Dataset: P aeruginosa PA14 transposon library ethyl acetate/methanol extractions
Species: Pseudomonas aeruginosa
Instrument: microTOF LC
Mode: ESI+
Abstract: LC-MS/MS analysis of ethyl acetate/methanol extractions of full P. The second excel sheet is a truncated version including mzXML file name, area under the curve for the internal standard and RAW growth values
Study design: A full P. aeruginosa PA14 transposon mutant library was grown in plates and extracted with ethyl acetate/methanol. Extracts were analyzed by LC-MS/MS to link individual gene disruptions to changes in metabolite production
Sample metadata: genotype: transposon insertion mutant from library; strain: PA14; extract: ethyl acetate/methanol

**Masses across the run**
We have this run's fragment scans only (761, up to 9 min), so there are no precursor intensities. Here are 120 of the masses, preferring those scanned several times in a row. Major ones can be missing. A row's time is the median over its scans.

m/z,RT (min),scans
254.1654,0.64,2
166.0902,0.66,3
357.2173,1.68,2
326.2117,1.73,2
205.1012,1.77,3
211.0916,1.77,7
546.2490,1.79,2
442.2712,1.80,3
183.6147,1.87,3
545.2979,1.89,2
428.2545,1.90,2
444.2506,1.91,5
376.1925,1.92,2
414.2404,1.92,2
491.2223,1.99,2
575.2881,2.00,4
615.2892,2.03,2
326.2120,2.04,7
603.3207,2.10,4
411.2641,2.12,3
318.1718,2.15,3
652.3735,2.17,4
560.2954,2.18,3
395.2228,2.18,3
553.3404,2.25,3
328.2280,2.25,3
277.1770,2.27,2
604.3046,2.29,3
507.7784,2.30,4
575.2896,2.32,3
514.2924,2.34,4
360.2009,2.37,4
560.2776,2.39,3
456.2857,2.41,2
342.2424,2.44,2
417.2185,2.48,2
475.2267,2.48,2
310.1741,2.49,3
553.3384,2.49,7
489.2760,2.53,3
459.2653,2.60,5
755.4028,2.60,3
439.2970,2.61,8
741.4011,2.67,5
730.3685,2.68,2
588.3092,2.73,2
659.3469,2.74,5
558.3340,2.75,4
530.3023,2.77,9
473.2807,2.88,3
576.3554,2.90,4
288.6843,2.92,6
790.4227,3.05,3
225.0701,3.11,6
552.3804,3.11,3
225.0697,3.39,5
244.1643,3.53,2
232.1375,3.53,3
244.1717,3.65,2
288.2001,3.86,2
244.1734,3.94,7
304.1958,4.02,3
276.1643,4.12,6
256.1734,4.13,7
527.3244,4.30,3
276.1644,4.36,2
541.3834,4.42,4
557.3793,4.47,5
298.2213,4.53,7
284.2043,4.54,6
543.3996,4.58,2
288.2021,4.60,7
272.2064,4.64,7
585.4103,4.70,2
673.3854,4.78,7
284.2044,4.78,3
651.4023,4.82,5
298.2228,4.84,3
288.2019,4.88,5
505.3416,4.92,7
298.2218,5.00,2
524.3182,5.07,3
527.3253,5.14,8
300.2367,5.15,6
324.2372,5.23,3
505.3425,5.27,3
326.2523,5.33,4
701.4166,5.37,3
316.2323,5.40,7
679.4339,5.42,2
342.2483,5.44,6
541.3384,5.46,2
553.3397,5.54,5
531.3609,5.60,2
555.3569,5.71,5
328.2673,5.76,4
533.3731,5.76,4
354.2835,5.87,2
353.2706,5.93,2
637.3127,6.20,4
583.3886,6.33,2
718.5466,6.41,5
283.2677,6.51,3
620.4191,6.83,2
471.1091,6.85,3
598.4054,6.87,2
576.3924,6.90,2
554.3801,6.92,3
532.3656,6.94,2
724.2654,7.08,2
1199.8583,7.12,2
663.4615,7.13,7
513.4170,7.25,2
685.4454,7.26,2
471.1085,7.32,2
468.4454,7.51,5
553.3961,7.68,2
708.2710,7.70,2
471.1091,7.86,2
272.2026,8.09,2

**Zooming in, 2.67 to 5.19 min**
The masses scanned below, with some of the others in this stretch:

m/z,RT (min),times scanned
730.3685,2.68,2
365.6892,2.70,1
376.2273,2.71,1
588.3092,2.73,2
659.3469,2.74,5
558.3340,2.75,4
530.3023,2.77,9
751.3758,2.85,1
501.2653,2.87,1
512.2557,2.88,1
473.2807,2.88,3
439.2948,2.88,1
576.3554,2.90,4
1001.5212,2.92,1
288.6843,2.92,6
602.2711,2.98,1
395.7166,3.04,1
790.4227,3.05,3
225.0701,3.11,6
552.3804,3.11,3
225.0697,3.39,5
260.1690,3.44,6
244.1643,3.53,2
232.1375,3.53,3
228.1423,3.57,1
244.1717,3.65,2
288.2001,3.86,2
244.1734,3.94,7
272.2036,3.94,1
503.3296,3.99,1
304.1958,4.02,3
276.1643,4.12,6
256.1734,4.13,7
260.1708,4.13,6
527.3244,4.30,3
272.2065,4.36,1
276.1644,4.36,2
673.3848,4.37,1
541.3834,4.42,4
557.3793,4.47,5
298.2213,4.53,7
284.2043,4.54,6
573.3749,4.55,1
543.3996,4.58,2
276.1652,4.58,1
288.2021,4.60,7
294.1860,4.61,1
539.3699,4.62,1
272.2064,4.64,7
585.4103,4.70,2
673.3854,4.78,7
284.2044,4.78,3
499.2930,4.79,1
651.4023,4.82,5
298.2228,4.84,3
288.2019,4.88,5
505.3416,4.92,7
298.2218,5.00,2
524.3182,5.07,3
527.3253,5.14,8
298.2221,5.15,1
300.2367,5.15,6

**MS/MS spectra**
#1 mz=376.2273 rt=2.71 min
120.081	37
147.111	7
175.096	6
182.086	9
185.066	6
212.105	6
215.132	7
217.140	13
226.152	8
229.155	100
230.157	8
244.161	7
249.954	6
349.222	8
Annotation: Best ion formula, uncertain: C20H30N3O4+. This scan alone may not settle the call.
Structure candidates for C20H29N3O4 [M+H]+, most likely first: 21% Phe-Pro-Ile, CCC(C)C(NC(=O)C1CCCN1C(=O)C(N)Cc1ccccc1)C(=O)O | 4% CC(C)C(NC(=O)C1CCN(C(=O)C(N)Cc2ccccc2)CC1)C(=O)O | 75% something else
Peaks: 229.155 = C11H21N2O3+ | 226.152 = C11H20N3O2+ | 175.096 = C8H15O4+ | 147.111 = C6H15N2O2+ | 120.081 = C8H10N+

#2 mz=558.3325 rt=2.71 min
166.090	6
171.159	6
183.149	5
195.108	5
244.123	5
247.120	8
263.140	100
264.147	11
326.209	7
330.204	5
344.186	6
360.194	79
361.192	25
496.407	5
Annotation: [M+H]+ of C29H43N5O6; a weak lead is CC(C)C(N)C(=O)NC(C(=O)N1CCCC1C(=O)N1CCCC1C(=O)NC(Cc1ccccc1)C(=O)O)C(C)C or something close to it.
Peaks: 360.194 = C19H26N3O4+ | 344.186 = C20H26NO4+ | 244.123 = C5H18N5O6+ | 195.108 = C5H15N4O4+ | 183.149 = C10H19N2O+ | 171.159 = C8H19N4+

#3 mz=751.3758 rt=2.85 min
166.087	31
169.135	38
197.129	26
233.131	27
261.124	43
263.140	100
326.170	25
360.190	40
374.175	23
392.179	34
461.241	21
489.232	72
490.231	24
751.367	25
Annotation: Best ion formula, uncertain: C38H51N6O10+. This scan alone may not settle the call.
Structure candidates for C38H50N6O10 [M+H]+, most likely first: 42% CC(C)C(NC(=O)C1CCCN1C(=O)C(N)Cc1ccc(O)cc1)C(=O)NC(CCC(=O)O)C(=O)N1CCCC1C(=O)NC(Cc1ccccc1)C(=O)O | 58% something else
Peaks: 751.367 = C38H51N6O10+ precursor | 261.124 = C14H17N2O3+ | 197.129 = C10H17N2O2+ | 169.135 = C9H17N2O+ | 166.087 = C9H12NO2+

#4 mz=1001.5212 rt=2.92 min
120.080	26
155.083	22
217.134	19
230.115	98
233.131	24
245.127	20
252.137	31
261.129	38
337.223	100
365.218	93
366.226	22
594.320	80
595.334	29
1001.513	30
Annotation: Best ion formula, uncertain: C50H69N10O12+. This scan alone may not settle the call.
Structure candidates for C50H68N10O12 [M+H]+, most likely first: 13% CCC(C)C(NC(=O)C1CCCN1C(=O)CNC(=O)C1CCCN1C(=O)C(Cc1ccccc1)NC(=O)C1CCCN1C(=O)C(N)Cc1ccc(O)cc1)C(=O)N1CCCC1C(=O)NC(CC(N)=O)C(=O)O | 87% something else
Peaks: 1001.513 = C50H69N10O12+ precursor | 217.134 = C13H17N2O+ | 155.083 = C7H11N2O2+ | 120.080 = C8H10N+

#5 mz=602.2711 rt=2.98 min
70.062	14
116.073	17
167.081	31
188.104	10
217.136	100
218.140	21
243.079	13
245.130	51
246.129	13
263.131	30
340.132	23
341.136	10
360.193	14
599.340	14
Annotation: Likely formula C29H39N5O7S ([M+H]+, ion C29H40N5O7S+). This scan alone may not settle the call.
Structure candidates for C29H39N5O7S [M+H]+, most likely first: 16% CSCCC(NC(=O)C1CCC(=O)N1)C(=O)N1CCCC1C(=O)NC(Cc1ccccc1)C(=O)N1CCCC1C(=O)O (in silico) | 84% something else
Peaks: 167.081 = C8H11N2O2+

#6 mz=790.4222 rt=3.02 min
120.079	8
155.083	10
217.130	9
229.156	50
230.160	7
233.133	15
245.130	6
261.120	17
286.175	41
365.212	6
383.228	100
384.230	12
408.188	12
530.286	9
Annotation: Likely CCC(C)C(NC(=O)C1CCCN1C(=O)CNC(=O)C1CCCN1C(=O)C(Cc1ccccc1)NC(=O)C1CCCN1C(=O)C(N)Cc1ccc(O)cc1)C(=O)O or a close isomer (C41H55N7O9, [M+H]+).
Peaks: 261.120 = C9H17N4O5+ | 229.156 = C11H21N2O3+ | 217.130 = C8H17N4O3+ | 155.083 = C7H11N2O2+ | 120.079 = C8H10N+

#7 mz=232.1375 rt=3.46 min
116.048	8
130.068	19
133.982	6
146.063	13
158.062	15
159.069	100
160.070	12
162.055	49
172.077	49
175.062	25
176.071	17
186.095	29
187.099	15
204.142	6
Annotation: Best ion formula, uncertain: C14H18NO2+.
Peaks: 176.071 = C10H10NO2+ (C4H8 lost) | 172.077 = C11H10NO+ (C3H8O lost) | 162.055 = C9H8NO2+ (C5H10 lost) | 158.062 = C10H8NO+ (C4H10O lost) | 116.048 = C8H6N+

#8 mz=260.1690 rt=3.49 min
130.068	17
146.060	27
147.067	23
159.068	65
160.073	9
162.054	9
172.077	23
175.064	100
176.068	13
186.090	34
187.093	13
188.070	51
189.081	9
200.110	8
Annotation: Reads as calcium adduct ion (CaC15H26N+).

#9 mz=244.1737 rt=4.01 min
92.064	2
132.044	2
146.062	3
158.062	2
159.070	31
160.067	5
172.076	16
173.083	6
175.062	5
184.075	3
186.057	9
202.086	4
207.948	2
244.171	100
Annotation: Likely formula C16H21NO ([M+H]+, ion C16H22NO+).
Peaks: 244.171 = C16H22NO+ precursor | 172.076 = C11H10NO+ (C5H12 lost) | 158.062 = C10H8NO+ (C6H14 lost) | 146.062 = C9H8NO+ (C7H14 lost) | 132.044 = C8H6NO+

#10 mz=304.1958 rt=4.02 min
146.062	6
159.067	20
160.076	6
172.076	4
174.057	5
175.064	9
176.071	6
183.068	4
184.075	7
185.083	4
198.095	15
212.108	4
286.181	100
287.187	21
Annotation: Best ion formula, uncertain: C18H26NO3+.
Peaks: 286.181 = C18H24NO2+ (H2O lost) | 176.071 = C10H10NO2+ | 160.076 = C10H10NO+ | 146.062 = C9H8NO+

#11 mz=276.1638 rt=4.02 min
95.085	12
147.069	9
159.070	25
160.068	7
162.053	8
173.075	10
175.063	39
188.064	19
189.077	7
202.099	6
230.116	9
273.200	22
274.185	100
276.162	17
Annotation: Reads as calcium adduct ion (CaC15H26NO+). This scan alone may not settle the call.

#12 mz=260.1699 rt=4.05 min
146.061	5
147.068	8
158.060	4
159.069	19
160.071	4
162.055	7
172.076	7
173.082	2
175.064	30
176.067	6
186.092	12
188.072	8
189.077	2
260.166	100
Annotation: Reads as calcium adduct ion (CaC15H26N+).

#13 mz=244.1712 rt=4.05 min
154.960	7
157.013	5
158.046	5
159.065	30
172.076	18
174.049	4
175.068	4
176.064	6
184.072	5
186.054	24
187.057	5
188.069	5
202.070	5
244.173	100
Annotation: [M+H]+ of C16H21NO, probably HHQ, CCCCCCCc1cc(=O)c2ccccc2[nH]1.

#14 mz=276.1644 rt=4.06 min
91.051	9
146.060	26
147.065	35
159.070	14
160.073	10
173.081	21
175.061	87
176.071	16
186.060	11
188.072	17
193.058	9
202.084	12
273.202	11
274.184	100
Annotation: Likely formula C16H21NO3 ([M+H]+, ion C16H22NO3+).
Structure candidates for C16H21NO3 [M+H]+, most likely first: 10% 2-heptyl-1,3-dihydroxyquinolin-4-one, CCCCCCCc1c(O)c(=O)c2ccccc2n1O | 9% 3-hydroxy-2-(7-hydroxyheptyl)-1H-quinolin-4-one, OCCCCCCCc1nc2ccccc2c(O)c1O (in silico) | 3% O=c1cc(CCCCCCCO)[nH]c2c(O)cccc12 (in silico) | 78% something else
Peaks: 202.084 = C12H12NO2+ (C4H10O lost) | 188.072 = C11H10NO2+ (C5H12O lost) | 176.071 = C10H10NO2+ | 146.060 = C9H8NO+

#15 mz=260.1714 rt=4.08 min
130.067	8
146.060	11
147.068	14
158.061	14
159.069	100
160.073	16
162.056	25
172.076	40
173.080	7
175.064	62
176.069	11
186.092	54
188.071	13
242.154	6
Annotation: Reads as calcium adduct ion (CaC15H26N+).

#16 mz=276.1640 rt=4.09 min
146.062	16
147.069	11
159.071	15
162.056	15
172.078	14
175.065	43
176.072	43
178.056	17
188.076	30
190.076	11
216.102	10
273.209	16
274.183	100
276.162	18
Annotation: Reads as calcium adduct ion (CaC15H26NO+). This scan alone may not settle the call.

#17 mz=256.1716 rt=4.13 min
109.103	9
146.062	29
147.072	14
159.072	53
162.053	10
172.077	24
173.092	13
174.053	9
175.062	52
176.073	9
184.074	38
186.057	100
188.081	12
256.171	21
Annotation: Reads as calcium adduct ion (CaC13H28O2+). May be an in-source fragment.

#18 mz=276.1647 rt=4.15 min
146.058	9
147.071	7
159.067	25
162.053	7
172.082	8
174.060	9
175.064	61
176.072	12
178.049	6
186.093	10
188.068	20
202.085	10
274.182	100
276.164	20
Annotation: Reads as calcium adduct ion (CaC15H26NO+). This scan alone may not settle the call.

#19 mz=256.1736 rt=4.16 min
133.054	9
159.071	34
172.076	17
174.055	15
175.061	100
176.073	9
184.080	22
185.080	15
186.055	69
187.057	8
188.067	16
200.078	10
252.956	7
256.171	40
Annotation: Reads as calcium adduct ion (CaC13H28O2+).

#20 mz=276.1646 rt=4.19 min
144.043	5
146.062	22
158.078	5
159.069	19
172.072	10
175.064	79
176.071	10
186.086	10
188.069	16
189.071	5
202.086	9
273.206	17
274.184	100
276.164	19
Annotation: Reads as calcium adduct ion (CaC15H26NO+). This scan alone may not settle the call.

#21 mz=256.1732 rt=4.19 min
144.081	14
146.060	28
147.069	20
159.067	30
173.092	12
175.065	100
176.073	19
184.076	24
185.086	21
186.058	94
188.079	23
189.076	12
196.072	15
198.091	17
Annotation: Best ion formula, uncertain: C17H22NO+. This scan alone may not settle the call. Some main peaks are unassigned, so the spectrum may be mixed.

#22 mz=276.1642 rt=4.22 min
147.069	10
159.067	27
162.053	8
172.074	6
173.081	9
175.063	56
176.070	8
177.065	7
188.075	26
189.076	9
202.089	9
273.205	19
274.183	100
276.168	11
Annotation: Reads as calcium adduct ion (CaC15H26NO+). This scan alone may not settle the call.

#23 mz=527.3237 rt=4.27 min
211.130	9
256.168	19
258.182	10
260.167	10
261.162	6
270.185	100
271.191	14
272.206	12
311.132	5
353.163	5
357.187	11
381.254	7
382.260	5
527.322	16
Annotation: [M+Na]+ of C26H48O9; a weak lead is Rha-C10-C10, CCCCCCCC(CC(=O)O)OC(=O)CC(CCCCCCC)OC1OC(C)C(O)C(O)C1O or something close to it. This scan alone may not settle the call.
Structure candidates for C26H48O9 [M+Na]+, most likely first: 28% Rha-C10-C10, CCCCCCCC(CC(=O)O)OC(=O)CC(CCCCCCC)OC1OC(C)C(O)C(O)C1O | 72% something else
Peaks: 527.322 = C26H48NaO9+ precursor | 311.132 = C12H23O9+ | 211.130 = C10H20NaO3+

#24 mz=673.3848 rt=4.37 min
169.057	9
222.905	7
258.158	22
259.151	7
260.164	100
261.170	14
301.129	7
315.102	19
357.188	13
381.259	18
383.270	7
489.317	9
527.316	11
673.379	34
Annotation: Likely formula C32H58O13 ([M+Na]+, ion C32H58NaO13+). This scan alone may not settle the call.
Structure candidates for C32H58O13 [M+Na]+, most likely first: 47% Rha-Rha-C10-C10, CCCCCCCC(CC(=O)O)OC(=O)CC(CCCCCCC)OC1OC(C)C(O)C(O)C1OC1OC(C)C(O)C(O)C1O | 4% CCCCCCCC(CC(=O)O)OC(=O)CC(CCCCCCC)OC1OC(C)C(O)C(OC2OC(C)C(O)C(O)C2O)C1O | 4% CCCCCCCC(CC(=O)O)OC(=O)CC(CCCCCCC)OC1(OC2OC(C)C(O)C(O)C2O)COC(C)C(O)C1O | 3% CCCCCC(C)C(CC(=O)O)OC(=O)CC(OC1OC(C)C(O)C(O)C1OC1OC(C)C(O)C(O)C1O)C(C)CCCCC | 42% something else
Peaks: 673.379 = C32H58NaO13+ precursor | 527.316 = C26H48NaO9+

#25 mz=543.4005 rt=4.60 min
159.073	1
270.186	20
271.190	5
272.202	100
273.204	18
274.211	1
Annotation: Best ion formula, uncertain: C36H51N2O2+.
Peaks: 272.202 = C18H26NO+ | 270.186 = C18H24NO+

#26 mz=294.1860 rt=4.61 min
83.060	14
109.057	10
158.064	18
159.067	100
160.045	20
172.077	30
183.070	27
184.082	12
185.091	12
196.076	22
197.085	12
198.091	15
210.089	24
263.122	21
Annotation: Best ion formula, uncertain: C18H25NNaO+. This scan alone may not settle the call.

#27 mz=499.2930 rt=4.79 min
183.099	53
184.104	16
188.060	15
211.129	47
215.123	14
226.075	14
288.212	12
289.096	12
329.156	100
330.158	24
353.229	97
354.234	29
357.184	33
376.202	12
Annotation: [M+Na]+ of C24H44O9; a weak lead is CCCCCCCC(CC(=O)O)OC(=O)CC(CCCCC)OC1OC(C)C(O)C(O)C1O or something close to it. Likely class: Fatty Acyls.
Structure candidates for C24H44O9 [M+Na]+, most likely first: 14% CCCCCCCC(CC(=O)O)OC(=O)CC(CCCCC)OC1OC(C)C(O)C(O)C1O | 5% CCCCCCCC(CC(=O)OC(CCCCC)CC(=O)O)OC1OC(C)C(O)C(O)C1O (in silico) | 81% something else
Peaks: 357.184 = C16H30NaO7+ | 353.229 = C18H34NaO5+ | 211.129 = C10H20NaO3+ | 183.099 = C8H16NaO3+

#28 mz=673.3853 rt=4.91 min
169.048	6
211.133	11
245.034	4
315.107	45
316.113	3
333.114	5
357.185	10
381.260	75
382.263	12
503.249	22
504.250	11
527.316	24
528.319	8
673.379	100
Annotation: [M+Na]+ of C32H58O13; a weak lead is Rha-Rha-C10-C10, CCCCCCCC(CC(=O)O)OC(=O)CC(CCCCCCC)OC1OC(C)C(O)C(O)C1OC1OC(C)C(O)C(O)C1O or something close to it. Likely class: Fatty Acyls.
Peaks: 673.379 = C32H58NaO13+ precursor | 527.316 = C26H48NaO9+

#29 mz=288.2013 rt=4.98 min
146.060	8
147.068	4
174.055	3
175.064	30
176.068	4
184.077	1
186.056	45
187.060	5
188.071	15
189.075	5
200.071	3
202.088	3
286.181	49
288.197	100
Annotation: Reads as calcium adduct ion (CaC17H30N+).

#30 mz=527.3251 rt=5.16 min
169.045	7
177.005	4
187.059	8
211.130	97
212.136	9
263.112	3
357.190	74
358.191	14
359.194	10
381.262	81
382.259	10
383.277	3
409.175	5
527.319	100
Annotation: Likely Rha-C10-C10, CCCCCCCC(CC(=O)O)OC(=O)CC(CCCCCCC)OC1OC(C)C(O)C(O)C1O or a close isomer (C26H48O9, [M+Na]+).
Peaks: 527.319 = C26H48NaO9+ precursor | 381.262 = C20H38NaO5+ | 211.130 = C10H20NaO3+ | 177.005 = C5H5O7+ | 169.045 = C6H10NaO4+

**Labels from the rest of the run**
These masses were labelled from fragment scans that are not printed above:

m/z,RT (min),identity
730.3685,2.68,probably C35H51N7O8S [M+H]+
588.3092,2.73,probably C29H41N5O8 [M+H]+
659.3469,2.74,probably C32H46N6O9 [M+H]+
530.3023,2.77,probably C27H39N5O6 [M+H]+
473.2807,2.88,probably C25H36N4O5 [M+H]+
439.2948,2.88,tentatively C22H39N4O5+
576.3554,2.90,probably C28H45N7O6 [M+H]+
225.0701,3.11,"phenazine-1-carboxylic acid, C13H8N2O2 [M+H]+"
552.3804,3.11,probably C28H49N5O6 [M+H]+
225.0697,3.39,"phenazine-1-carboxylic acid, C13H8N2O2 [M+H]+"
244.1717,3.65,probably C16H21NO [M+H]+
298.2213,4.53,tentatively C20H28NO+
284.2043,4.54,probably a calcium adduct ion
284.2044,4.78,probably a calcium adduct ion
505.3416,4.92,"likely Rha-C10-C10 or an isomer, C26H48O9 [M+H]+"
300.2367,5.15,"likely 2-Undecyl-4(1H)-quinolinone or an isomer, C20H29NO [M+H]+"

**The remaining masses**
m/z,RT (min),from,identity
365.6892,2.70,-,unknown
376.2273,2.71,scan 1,tentatively C20H30N3O4+
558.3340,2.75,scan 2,"tentatively CC(C)C(N)C(=O)NC(C(=O)N1CCCC1C(=O)N1CCCC1C(=O)NC(Cc1ccccc1)C(=O)O)C(C)C or an isomer, C29H43N5O6 [M+H]+"
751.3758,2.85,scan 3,tentatively C38H51N6O10+
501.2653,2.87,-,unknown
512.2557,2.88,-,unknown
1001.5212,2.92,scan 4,tentatively C50H69N10O12+
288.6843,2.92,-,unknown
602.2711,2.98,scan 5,probably C29H39N5O7S [M+H]+
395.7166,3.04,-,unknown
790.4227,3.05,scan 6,"likely CCC(C)C(NC(=O)C1CCCN1C(=O)CNC(=O)C1CCCN1C(=O)C(Cc1ccccc1)NC(=O)C1CCCN1C(=O)C(N)Cc1ccc(O)cc1)C(=O)O or an isomer, C41H55N7O9 [M+H]+"
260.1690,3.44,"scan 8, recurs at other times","probably a calcium adduct ion (perhaps background, or a peak's tail)"
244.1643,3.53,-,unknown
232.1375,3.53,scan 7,tentatively C14H18NO2+
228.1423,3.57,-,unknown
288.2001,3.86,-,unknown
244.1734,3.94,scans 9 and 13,"likely HHQ, C16H21NO [M+H]+"
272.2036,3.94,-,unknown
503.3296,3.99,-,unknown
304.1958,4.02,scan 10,tentatively C18H26NO3+
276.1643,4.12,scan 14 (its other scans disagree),probably C16H21NO3 [M+H]+
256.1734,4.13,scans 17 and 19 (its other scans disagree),probably a calcium adduct ion
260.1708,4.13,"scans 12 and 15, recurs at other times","probably a calcium adduct ion (perhaps background, or a peak's tail)"
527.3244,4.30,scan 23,"tentatively Rha-C10-C10 or an isomer, C26H48O9 [M+Na]+"
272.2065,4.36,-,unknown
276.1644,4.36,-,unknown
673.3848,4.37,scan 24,probably C32H58O13 [M+Na]+
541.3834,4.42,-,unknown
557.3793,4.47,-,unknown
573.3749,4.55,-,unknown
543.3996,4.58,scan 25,tentatively C36H51N2O2+
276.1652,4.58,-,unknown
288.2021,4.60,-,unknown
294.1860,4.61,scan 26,tentatively C18H25NNaO+
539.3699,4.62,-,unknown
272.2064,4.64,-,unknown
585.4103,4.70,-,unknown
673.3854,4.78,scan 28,"tentatively Rha-Rha-C10-C10 or an isomer, C32H58O13 [M+Na]+"
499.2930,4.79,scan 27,"tentatively CCCCCCCC(CC(=O)O)OC(=O)CC(CCCCC)OC1OC(C)C(O)C(O)C1O or an isomer, C24H44O9 [M+Na]+"
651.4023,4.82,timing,probably [M+H]+ of the molecule that gives 673.3854 (tentatively Rha-Rha-C10-C10 or an isomer)
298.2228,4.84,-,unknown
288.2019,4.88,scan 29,probably a calcium adduct ion
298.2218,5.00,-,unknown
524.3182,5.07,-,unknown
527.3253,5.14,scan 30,"likely Rha-C10-C10 or an isomer, C26H48O9 [M+Na]+"
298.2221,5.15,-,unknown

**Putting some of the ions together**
- At 4.78 min, 2 masses probably come from one molecule, tentatively Rha-Rha-C10-C10 or an isomer (C32H58O13): 673.3854 [M+Na]+ and 651.4023 [M+H]+.